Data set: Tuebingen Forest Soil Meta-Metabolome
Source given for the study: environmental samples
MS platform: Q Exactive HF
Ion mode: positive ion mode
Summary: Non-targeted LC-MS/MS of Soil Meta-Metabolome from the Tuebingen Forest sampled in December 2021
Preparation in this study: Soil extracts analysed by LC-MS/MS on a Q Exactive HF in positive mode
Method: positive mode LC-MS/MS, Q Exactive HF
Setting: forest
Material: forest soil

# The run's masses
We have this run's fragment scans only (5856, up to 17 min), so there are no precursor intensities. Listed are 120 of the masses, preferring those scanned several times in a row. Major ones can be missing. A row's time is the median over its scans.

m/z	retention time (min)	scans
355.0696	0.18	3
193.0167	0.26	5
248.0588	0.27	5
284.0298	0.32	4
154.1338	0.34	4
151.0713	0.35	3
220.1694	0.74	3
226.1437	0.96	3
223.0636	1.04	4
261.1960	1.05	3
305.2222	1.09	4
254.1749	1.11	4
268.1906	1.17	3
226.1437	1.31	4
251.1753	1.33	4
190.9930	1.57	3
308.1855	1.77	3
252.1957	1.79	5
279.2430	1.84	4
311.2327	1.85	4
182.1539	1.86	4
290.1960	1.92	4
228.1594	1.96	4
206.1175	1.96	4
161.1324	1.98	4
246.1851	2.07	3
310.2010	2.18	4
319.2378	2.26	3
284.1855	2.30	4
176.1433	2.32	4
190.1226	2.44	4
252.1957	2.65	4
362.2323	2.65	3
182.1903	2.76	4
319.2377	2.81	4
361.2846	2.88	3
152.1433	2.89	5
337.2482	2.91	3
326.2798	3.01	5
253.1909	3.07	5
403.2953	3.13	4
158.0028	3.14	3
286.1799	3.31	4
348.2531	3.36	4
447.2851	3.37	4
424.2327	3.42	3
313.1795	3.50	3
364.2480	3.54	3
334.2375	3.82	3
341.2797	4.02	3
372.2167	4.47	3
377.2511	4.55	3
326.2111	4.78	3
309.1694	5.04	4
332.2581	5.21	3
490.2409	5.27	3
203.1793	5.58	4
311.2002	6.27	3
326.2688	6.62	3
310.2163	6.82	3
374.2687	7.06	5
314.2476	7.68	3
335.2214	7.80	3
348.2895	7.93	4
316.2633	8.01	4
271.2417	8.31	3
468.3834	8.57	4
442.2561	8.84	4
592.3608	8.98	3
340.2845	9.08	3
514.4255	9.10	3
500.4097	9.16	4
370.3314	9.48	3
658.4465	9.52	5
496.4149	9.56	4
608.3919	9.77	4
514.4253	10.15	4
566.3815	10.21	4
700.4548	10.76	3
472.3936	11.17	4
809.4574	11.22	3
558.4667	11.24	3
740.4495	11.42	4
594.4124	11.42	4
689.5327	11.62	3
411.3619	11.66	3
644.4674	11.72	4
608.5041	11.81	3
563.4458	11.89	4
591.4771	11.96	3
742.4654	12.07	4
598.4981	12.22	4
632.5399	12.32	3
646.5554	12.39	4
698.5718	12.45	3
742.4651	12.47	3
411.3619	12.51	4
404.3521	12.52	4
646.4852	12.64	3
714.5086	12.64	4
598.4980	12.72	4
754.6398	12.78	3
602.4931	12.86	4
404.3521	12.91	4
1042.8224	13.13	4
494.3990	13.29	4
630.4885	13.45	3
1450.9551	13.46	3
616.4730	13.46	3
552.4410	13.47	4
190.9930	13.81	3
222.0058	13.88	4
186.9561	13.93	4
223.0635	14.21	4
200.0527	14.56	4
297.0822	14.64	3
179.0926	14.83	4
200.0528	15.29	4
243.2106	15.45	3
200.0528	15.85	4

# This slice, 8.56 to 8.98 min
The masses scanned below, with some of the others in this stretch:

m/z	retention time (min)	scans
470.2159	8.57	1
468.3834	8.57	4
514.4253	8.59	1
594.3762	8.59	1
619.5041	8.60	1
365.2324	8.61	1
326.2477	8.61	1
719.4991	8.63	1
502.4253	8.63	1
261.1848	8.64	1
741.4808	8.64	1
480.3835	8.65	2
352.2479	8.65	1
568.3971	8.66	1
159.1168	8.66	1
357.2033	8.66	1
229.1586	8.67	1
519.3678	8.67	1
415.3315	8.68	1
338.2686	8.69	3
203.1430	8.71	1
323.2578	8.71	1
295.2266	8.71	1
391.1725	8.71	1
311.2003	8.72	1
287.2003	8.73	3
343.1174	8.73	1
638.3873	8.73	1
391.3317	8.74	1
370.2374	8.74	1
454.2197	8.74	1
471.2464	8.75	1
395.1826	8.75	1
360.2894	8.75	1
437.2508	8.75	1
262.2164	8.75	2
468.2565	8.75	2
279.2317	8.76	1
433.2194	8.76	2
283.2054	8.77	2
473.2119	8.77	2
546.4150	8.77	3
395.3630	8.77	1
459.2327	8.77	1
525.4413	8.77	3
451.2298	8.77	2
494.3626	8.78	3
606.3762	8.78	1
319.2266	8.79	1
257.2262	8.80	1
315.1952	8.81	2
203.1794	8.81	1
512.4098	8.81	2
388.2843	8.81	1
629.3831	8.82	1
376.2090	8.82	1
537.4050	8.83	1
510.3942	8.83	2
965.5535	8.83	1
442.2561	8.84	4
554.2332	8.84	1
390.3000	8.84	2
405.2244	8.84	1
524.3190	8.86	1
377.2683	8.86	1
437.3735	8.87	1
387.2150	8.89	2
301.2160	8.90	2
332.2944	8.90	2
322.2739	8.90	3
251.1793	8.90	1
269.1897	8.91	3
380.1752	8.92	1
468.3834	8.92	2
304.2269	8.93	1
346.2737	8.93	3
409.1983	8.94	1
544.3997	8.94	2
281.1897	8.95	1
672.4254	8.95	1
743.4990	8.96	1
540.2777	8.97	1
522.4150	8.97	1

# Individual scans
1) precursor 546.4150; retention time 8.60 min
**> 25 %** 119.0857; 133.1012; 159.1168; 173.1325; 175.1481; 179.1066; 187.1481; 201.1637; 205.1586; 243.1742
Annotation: The ion is C33H56NO5+. Estimated probability 0.91.
Assigned peaks:
119.0857 C9H11+
175.1481 C13H19+
179.1066 C11H15O2+
187.1481 C14H19+
201.1637 C15H21+
205.1586 C14H21O+
243.1742 C17H23O+

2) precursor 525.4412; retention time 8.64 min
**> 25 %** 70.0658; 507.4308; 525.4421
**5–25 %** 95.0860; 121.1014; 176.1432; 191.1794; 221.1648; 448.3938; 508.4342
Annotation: C34H57N2O2+; most likely C34H56N2O2 as [M+H]+. No structure assigned. Estimated probability 0.71.
Assigned peaks:
70.0658 C4H8N+
95.0860 C7H11+
176.1432 C12H18N+
191.1794 C14H23+
221.1648 C13H21N2O+
448.3938 C32H50N+ loss of C2H7NO2
507.4308 C34H55N2O+ loss of H2O
525.4421 C34H57N2O2+ (precursor)

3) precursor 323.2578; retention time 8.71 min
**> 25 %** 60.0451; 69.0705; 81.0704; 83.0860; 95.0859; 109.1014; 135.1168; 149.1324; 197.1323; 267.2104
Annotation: The ion is C20H35O3+. Estimated probability 0.99.
Assigned peaks:
69.0705 C5H9+
81.0704 C6H9+
83.0860 C6H11+
95.0859 C7H11+
109.1014 C8H13+

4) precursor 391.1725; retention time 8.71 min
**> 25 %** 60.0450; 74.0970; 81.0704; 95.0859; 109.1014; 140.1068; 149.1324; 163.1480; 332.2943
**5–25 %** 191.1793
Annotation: By mass alone: 163.1480 C12H19+, 140.1068 C8H14NO+, 109.1014 C8H13+, 95.0859 C7H11+, 81.0704 C6H9+, 74.0970 C4H12N+. Formula: undetermined. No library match.

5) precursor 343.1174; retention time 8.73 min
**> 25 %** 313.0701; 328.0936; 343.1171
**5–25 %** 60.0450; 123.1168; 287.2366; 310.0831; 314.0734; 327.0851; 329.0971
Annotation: C19H19O6+; most likely C19H18O6 as [M+H]+. No structure assigned. Estimated probability 0.96.
Assigned peaks:
310.0831 C18H14O5+•
313.0701 C17H13O6+ loss of C2H6
328.0936 C18H16O6+•
343.1171 C19H19O6+ (precursor)

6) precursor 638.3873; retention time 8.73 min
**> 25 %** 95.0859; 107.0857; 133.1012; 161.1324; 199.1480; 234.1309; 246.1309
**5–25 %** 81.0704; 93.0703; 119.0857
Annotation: By mass alone: 119.0857 C9H11+, 107.0857 C8H11+, 95.0859 C7H11+, 93.0703 C7H9+, 81.0704 C6H9+. Formula: undetermined. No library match.

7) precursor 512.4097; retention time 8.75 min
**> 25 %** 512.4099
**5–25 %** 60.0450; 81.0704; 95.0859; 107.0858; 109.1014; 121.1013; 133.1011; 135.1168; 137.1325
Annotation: C33H54NO3+; most likely C33H53NO3 as [M+H]+. No structure assigned. Estimated probability 0.74.
Assigned peaks:
60.0450 C2H6NO+
81.0704 C6H9+
95.0859 C7H11+
107.0858 C8H11+
109.1014 C8H13+
137.1325 C10H17+
512.4099 C33H54NO3+ (precursor)

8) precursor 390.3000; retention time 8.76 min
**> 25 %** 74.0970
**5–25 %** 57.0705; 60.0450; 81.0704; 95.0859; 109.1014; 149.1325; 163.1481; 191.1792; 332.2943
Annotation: C24H40NO3+; most likely C24H39NO3 as [M+H]+. No structure assigned. Estimated probability 0.92. Likely class: Steroids and steroid derivatives.
Assigned peaks:
57.0705 C4H9+
60.0450 C2H6NO+
74.0970 C4H12N+
81.0704 C6H9+
95.0859 C7H11+
109.1014 C8H13+
163.1481 C12H19+
191.1792 C14H23+ loss of C10H17NO3
332.2943 C22H38NO+ loss of C2H2O2

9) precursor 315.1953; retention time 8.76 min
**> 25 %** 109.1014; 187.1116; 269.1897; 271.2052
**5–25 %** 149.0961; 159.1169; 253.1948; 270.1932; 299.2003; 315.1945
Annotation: The ion is C20H27O3+. Estimated probability 1.00.
Assigned peaks:
109.1014 C8H13+
149.0961 C10H13O+ loss of C10H14O2
187.1116 C13H15O+ loss of C7H12O2
253.1948 C19H25+ loss of CH2O3
269.1897 C19H25O+ loss of CH2O2
271.2052 C19H27O+ loss of CO2
315.1945 C20H27O3+ (precursor)

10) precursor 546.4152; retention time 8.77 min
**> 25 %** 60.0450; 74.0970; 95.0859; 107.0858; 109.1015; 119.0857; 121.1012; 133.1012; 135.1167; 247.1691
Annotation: The ion is C33H56NO5+. Estimated probability 1.00.
Assigned peaks:
95.0859 C7H11+
107.0858 C8H11+
109.1015 C8H13+
119.0857 C9H11+
247.1691 C16H23O2+

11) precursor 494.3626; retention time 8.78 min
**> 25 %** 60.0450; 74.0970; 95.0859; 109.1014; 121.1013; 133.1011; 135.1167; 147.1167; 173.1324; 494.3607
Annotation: The ion is C32H48NO3+. Another ion of the same compound would help confirm this. Estimated probability 0.94.
Assigned peaks:
60.0450 C2H6NO+
74.0970 C4H12N+
95.0859 C7H11+
109.1014 C8H13+
494.3607 C32H48NO3+ (precursor)

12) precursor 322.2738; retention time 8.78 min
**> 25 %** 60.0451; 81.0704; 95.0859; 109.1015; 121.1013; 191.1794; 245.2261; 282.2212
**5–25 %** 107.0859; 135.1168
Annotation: The ion is C20H36NO2+. Estimated probability 1.00.
Assigned peaks:
60.0451 C2H6NO+
81.0704 C6H9+
95.0859 C7H11+
107.0859 C8H11+
109.1015 C8H13+
191.1794 C14H23+ loss of C6H13NO2
245.2261 C18H29+ loss of C2H7NO2

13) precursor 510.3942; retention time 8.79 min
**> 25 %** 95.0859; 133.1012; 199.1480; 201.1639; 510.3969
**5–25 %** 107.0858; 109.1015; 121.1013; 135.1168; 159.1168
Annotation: The ion is C33H52NO3+. Another ion of the same compound would help confirm this. Estimated probability 0.91.
Assigned peaks:
95.0859 C7H11+
107.0858 C8H11+
109.1015 C8H13+
199.1480 C15H19+
201.1639 C15H21+
510.3969 C33H52NO3+ (precursor)

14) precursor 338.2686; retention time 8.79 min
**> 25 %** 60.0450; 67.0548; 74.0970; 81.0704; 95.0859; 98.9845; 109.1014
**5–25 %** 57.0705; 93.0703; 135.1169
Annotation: The ion is C20H36NO3+. Estimated probability 1.00.
Assigned peaks:
57.0705 C4H9+
60.0450 C2H6NO+
67.0548 C5H7+
74.0970 C4H12N+
81.0704 C6H9+
93.0703 C7H9+
95.0859 C7H11+
109.1014 C8H13+

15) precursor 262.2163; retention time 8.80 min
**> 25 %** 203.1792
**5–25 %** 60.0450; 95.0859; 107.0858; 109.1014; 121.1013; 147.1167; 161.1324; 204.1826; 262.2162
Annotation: The ion is C17H28NO+. Estimated probability 0.99.
Assigned peaks:
60.0450 C2H6NO+
95.0859 C7H11+ loss of C10H17NO
107.0858 C8H11+ loss of C9H17NO
109.1014 C8H13+ loss of C9H15NO
203.1792 C15H23+ loss of C2H5NO
262.2162 C17H28NO+ (precursor)

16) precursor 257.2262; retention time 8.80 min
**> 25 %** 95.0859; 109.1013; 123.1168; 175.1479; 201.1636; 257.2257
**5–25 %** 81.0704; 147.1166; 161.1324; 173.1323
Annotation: The ion is C19H29+. Estimated probability 1.00.
Assigned peaks:
81.0704 C6H9+ loss of C13H20
95.0859 C7H11+ loss of C12H18
109.1013 C8H13+ loss of C11H16
175.1479 C13H19+ loss of C6H10
201.1636 C15H21+ loss of C4H8
257.2257 C19H29+ (precursor)

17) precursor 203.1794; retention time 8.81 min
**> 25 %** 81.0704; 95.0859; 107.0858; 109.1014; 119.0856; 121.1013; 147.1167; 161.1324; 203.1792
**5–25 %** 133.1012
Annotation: The ion is C15H23+. Estimated probability 1.00.
Assigned peaks:
81.0704 C6H9+ loss of C9H14
95.0859 C7H11+ loss of C8H12
107.0858 C8H11+ loss of C7H12
109.1014 C8H13+ loss of C7H10
119.0856 C9H11+ loss of C6H12
203.1792 C15H23+ (precursor)

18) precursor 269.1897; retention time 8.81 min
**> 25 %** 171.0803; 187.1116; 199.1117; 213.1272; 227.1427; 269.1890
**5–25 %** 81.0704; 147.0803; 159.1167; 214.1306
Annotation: The ion is C19H25O+. Estimated probability 1.00.
Assigned peaks:
81.0704 C6H9+ loss of C13H16O
147.0803 C10H11O+ loss of C9H14
171.0803 C12H11O+ loss of C7H14
187.1116 C13H15O+ loss of C6H10
199.1117 C14H15O+ loss of C5H10
213.1272 C15H17O+ loss of C4H8
227.1427 C16H19O+ loss of C3H6
269.1890 C19H25O+ (precursor)

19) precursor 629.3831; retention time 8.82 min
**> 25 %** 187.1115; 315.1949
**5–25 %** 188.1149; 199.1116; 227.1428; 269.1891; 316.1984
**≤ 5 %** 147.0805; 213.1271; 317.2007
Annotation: The ion is C40H53O6+. Estimated probability 0.96. Likely class: Prenol lipids.
Assigned peaks:
187.1115 C13H15O+
199.1116 C14H15O+
213.1271 C15H17O+
227.1428 C16H19O+
315.1949 C20H27O3+

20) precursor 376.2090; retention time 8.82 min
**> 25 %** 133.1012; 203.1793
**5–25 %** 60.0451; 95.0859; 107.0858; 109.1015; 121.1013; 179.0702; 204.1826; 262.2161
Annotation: By mass alone: 109.1015 C8H13+, 107.0858 C8H11+, 95.0859 C7H11+. Formula: undetermined. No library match.

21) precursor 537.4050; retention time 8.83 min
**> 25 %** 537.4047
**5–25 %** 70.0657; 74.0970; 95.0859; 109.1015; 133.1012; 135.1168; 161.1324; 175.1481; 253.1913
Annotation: Ion formula probably C34H53N2O3+. Estimated probability 0.84.
Assigned peaks:
70.0657 C4H8N+
74.0970 C4H12N+
95.0859 C7H11+
109.1015 C8H13+
175.1481 C13H19+
253.1913 C14H25N2O2+
537.4047 C34H53N2O3+ (precursor)

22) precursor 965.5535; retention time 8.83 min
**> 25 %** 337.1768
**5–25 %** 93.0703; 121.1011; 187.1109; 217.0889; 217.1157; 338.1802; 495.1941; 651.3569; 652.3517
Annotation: By mass alone: 93.0703 C7H9+. Formula: undetermined. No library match.

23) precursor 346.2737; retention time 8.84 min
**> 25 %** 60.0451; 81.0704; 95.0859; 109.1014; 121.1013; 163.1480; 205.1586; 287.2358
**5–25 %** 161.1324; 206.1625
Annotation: The ion is C22H36NO2+. Estimated probability 0.97.
Assigned peaks:
60.0451 C2H6NO+
81.0704 C6H9+
95.0859 C7H11+
109.1014 C8H13+
163.1480 C12H19+ loss of C10H17NO2
205.1586 C14H21O+ loss of C8H15NO

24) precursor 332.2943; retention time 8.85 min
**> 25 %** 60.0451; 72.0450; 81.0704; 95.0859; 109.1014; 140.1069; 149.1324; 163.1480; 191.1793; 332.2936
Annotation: The ion is C22H38NO+. Estimated probability 1.00.
Assigned peaks:
60.0451 C2H6NO+
72.0450 C3H6NO+
81.0704 C6H9+
95.0859 C7H11+
109.1014 C8H13+
140.1069 C8H14NO+ loss of C14H24
163.1480 C12H19+ loss of C10H19NO
191.1793 C14H23+ loss of C8H15NO
332.2936 C22H38NO+ (precursor)

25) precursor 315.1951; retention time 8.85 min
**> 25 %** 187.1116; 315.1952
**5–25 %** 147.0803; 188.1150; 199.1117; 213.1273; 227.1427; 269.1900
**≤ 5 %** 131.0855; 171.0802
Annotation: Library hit: 1,4a-dimethyl-9-oxo-7-propan-2-yl-3,4,10,10a-tetrahydro-2H-phenanthrene-1-carboxylic acid; C20H26O3; [M+H]+; CC(C)c1ccc2c(c1)C(=O)CC1C(C)(C(=O)O)CCCC21C. Belongs to Prenol lipids.
Assigned peaks:
147.0803 C10H11O+ loss of C10H16O2
171.0802 C12H11O+ loss of C8H16O2
187.1116 C13H15O+ loss of C7H12O2
199.1117 C14H15O+ loss of C6H12O2
213.1273 C15H17O+ loss of C5H10O2
227.1427 C16H19O+ loss of C4H8O2
269.1900 C19H25O+ loss of CH2O2
315.1952 C20H27O3+ (precursor)

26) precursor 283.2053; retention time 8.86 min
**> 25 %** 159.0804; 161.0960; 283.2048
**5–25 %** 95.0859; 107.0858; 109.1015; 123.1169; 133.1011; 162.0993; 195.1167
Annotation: The ion is C20H27O+. Estimated probability 1.00.
Assigned peaks:
95.0859 C7H11+ loss of C13H16O
107.0858 C8H11+ loss of C12H16O
109.1015 C8H13+ loss of C12H14O
159.0804 C11H11O+ loss of C9H16
161.0960 C11H13O+ loss of C9H14
195.1167 C15H15+ loss of C5H12O
283.2048 C20H27O+ (precursor)

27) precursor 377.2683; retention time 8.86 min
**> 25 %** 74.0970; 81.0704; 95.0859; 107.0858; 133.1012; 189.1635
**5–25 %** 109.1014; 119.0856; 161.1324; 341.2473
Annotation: Ion formula probably C23H37O4+. Estimated probability 0.89.
Assigned peaks:
81.0704 C6H9+
95.0859 C7H11+
107.0858 C8H11+
109.1014 C8H13+
119.0856 C9H11+
189.1635 C14H21+ loss of C9H16O4
341.2473 C23H33O2+ loss of 2 H2O

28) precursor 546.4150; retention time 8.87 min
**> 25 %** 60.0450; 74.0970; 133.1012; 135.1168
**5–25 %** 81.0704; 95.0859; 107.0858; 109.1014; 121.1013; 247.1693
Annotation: The ion is C33H56NO5+. Estimated probability 1.00.
Assigned peaks:
81.0704 C6H9+
95.0859 C7H11+
107.0858 C8H11+
109.1014 C8H13+
247.1693 C16H23O2+

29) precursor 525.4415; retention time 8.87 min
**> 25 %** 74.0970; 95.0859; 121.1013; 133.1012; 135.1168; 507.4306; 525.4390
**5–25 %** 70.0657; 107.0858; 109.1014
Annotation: C34H57N2O2+; most likely C34H56N2O2 as [M+H]+. No structure assigned. Estimated probability 0.71.
Assigned peaks:
70.0657 C4H8N+
74.0970 C4H12N+
95.0859 C7H11+
107.0858 C8H11+
109.1014 C8H13+
507.4306 C34H55N2O+ loss of H2O
525.4390 C34H57N2O2+ (precursor)

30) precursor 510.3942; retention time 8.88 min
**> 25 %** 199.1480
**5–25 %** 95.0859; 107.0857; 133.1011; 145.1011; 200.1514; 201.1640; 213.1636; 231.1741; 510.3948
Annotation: The ion is C33H52NO3+. Another ion of the same compound would help confirm this. Estimated probability 0.90.
Assigned peaks:
95.0859 C7H11+
107.0857 C8H11+
199.1480 C15H19+
201.1640 C15H21+
213.1636 C16H21+
231.1741 C16H23O+
510.3948 C33H52NO3+ (precursor)

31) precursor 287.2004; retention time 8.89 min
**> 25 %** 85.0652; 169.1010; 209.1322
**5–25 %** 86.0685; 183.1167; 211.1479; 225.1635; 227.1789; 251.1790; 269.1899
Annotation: The ion is C19H27O2+. Estimated probability 0.99.
Assigned peaks:
85.0652 C5H9O+
169.1010 C13H13+ loss of C6H14O2
183.1167 C14H15+ loss of C5H12O2
209.1322 C16H17+
211.1479 C16H19+ loss of C3H8O2
225.1635 C17H21+ loss of C2H6O2
227.1789 C17H23+ loss of C2H4O2
251.1790 C19H23+ loss of 2 H2O
269.1899 C19H25O+ loss of H2O

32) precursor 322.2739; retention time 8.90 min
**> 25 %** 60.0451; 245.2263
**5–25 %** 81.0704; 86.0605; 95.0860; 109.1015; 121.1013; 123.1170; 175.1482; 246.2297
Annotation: The ion is C20H36NO2+. Estimated probability 1.00.
Assigned peaks:
60.0451 C2H6NO+
81.0704 C6H9+
86.0605 C4H8NO+
95.0860 C7H11+
109.1015 C8H13+
175.1482 C13H19+ loss of C7H17NO2
245.2263 C18H29+ loss of C2H7NO2

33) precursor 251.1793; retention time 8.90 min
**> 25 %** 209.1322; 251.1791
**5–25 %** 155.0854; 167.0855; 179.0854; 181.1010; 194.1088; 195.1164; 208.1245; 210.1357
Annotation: The ion is C19H23+. Estimated probability 1.00.
Assigned peaks:
155.0854 C12H11+ loss of C7H12
167.0855 C13H11+ loss of C6H12
179.0854 C14H11+ loss of C5H12
181.1010 C14H13+ loss of C5H10
195.1164 C15H15+ loss of C4H8
209.1322 C16H17+ loss of C3H6
251.1791 C19H23+ (precursor)

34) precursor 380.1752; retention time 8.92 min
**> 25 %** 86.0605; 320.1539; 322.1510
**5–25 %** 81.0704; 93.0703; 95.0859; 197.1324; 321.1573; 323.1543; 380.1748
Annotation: Precursor loses C2H4O2 to 320.1539. By mass alone: 95.0859 C7H11+, 93.0703 C7H9+, 86.0605 C4H8NO+, 81.0704 C6H9+. Formula: undetermined. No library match.

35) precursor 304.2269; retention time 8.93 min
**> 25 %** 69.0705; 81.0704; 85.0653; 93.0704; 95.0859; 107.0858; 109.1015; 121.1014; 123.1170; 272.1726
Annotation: Ion formula probably C19H30NO2+. Estimated probability 0.83.
Assigned peaks:
69.0705 C5H9+
81.0704 C6H9+
85.0653 C5H9O+
93.0704 C7H9+
95.0859 C7H11+
107.0858 C8H11+ loss of C11H19NO2
109.1015 C8H13+ loss of C11H17NO2

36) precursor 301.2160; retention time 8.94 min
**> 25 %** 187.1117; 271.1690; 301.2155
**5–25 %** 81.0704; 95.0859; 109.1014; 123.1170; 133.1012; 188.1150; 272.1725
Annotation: The ion is C20H29O2+. Estimated probability 1.00.
Assigned peaks:
81.0704 C6H9+
95.0859 C7H11+
109.1014 C8H13+ loss of C12H16O2
187.1117 C13H15O+ loss of C7H14O
271.1690 C18H23O2+ loss of C2H6
301.2155 C20H29O2+ (precursor)

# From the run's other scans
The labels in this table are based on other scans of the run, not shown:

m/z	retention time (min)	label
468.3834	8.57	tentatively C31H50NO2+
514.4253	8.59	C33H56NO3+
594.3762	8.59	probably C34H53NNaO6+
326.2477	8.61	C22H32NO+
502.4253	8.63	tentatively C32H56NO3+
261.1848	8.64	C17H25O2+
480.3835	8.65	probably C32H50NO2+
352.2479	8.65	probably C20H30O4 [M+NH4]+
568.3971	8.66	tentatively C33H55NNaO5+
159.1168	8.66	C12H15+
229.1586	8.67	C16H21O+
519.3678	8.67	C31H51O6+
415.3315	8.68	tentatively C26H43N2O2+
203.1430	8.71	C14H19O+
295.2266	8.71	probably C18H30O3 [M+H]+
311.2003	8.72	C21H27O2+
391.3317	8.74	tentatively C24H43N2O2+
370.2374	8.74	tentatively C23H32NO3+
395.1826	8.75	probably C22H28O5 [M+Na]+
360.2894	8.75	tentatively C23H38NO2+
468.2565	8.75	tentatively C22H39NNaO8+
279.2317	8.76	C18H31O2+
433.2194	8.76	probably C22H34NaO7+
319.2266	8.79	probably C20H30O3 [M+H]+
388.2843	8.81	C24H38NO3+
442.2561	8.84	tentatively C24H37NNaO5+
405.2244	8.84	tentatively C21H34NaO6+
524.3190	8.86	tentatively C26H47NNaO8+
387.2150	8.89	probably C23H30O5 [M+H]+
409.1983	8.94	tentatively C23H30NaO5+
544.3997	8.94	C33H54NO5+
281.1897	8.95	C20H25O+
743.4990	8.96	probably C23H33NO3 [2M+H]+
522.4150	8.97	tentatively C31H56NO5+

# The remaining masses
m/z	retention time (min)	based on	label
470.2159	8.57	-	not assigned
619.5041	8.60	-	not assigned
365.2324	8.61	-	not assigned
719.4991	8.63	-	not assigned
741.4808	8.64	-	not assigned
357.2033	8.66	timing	probably [M+Na]+ of the molecule that gives 352.2479 (C20H30O4)
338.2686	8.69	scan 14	C20H36NO3+
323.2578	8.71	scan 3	C20H35O3+
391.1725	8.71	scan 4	not assigned
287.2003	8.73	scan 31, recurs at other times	C19H27O2+ (perhaps background, or a peak's tail)
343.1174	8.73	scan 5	probably C19H18O6 [M+H]+
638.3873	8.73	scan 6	not assigned
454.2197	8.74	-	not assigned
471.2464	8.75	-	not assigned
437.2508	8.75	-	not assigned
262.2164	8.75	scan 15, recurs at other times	C17H28NO+ (perhaps background, or a peak's tail)
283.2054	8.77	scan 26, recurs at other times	C20H27O+ (perhaps background, or a peak's tail)
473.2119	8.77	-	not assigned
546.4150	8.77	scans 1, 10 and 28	C33H56NO5+
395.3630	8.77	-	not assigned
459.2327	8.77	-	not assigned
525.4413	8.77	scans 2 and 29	probably C34H56N2O2 [M+H]+
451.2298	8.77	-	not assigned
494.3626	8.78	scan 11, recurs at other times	probably C32H48NO3+ (perhaps background, or a peak's tail)
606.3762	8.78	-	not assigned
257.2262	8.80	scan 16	C19H29+
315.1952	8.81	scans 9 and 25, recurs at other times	putatively 1,4a-dimethyl-9-oxo-7-propan-2-yl-3,4,10,10a-tetrahydro-2H-phenanthrene-1-carboxylic acid, C20H26O3 [M+H]+ (perhaps background, or a peak's tail)
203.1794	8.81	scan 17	C15H23+
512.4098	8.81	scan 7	probably C33H53NO3 [M+H]+
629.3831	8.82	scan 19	C40H53O6+
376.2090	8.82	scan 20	not assigned
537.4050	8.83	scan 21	tentatively C34H53N2O3+
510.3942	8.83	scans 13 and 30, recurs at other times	probably C33H52NO3+ (perhaps background, or a peak's tail)
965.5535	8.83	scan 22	not assigned
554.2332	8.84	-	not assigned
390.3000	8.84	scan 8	probably C24H39NO3 [M+H]+
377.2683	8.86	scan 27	tentatively C23H37O4+
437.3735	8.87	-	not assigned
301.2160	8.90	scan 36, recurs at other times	C20H29O2+ (perhaps background, or a peak's tail)
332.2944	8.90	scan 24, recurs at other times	C22H38NO+ (perhaps background, or a peak's tail)
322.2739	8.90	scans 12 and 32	C20H36NO2+
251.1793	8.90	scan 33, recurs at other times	C19H23+ (perhaps background, or a peak's tail)
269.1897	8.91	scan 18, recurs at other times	C19H25O+ (perhaps background, or a peak's tail)
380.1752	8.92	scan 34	not assigned
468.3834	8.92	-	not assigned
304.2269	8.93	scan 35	tentatively C19H30NO2+
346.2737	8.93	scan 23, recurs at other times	C22H36NO2+ (perhaps background, or a peak's tail)
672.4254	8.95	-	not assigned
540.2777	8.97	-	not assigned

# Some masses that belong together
- At 8.65 min, 2 masses probably come from one molecule, C20H30O4: 352.2479 [M+NH4]+ and 357.2033 [M+Na]+.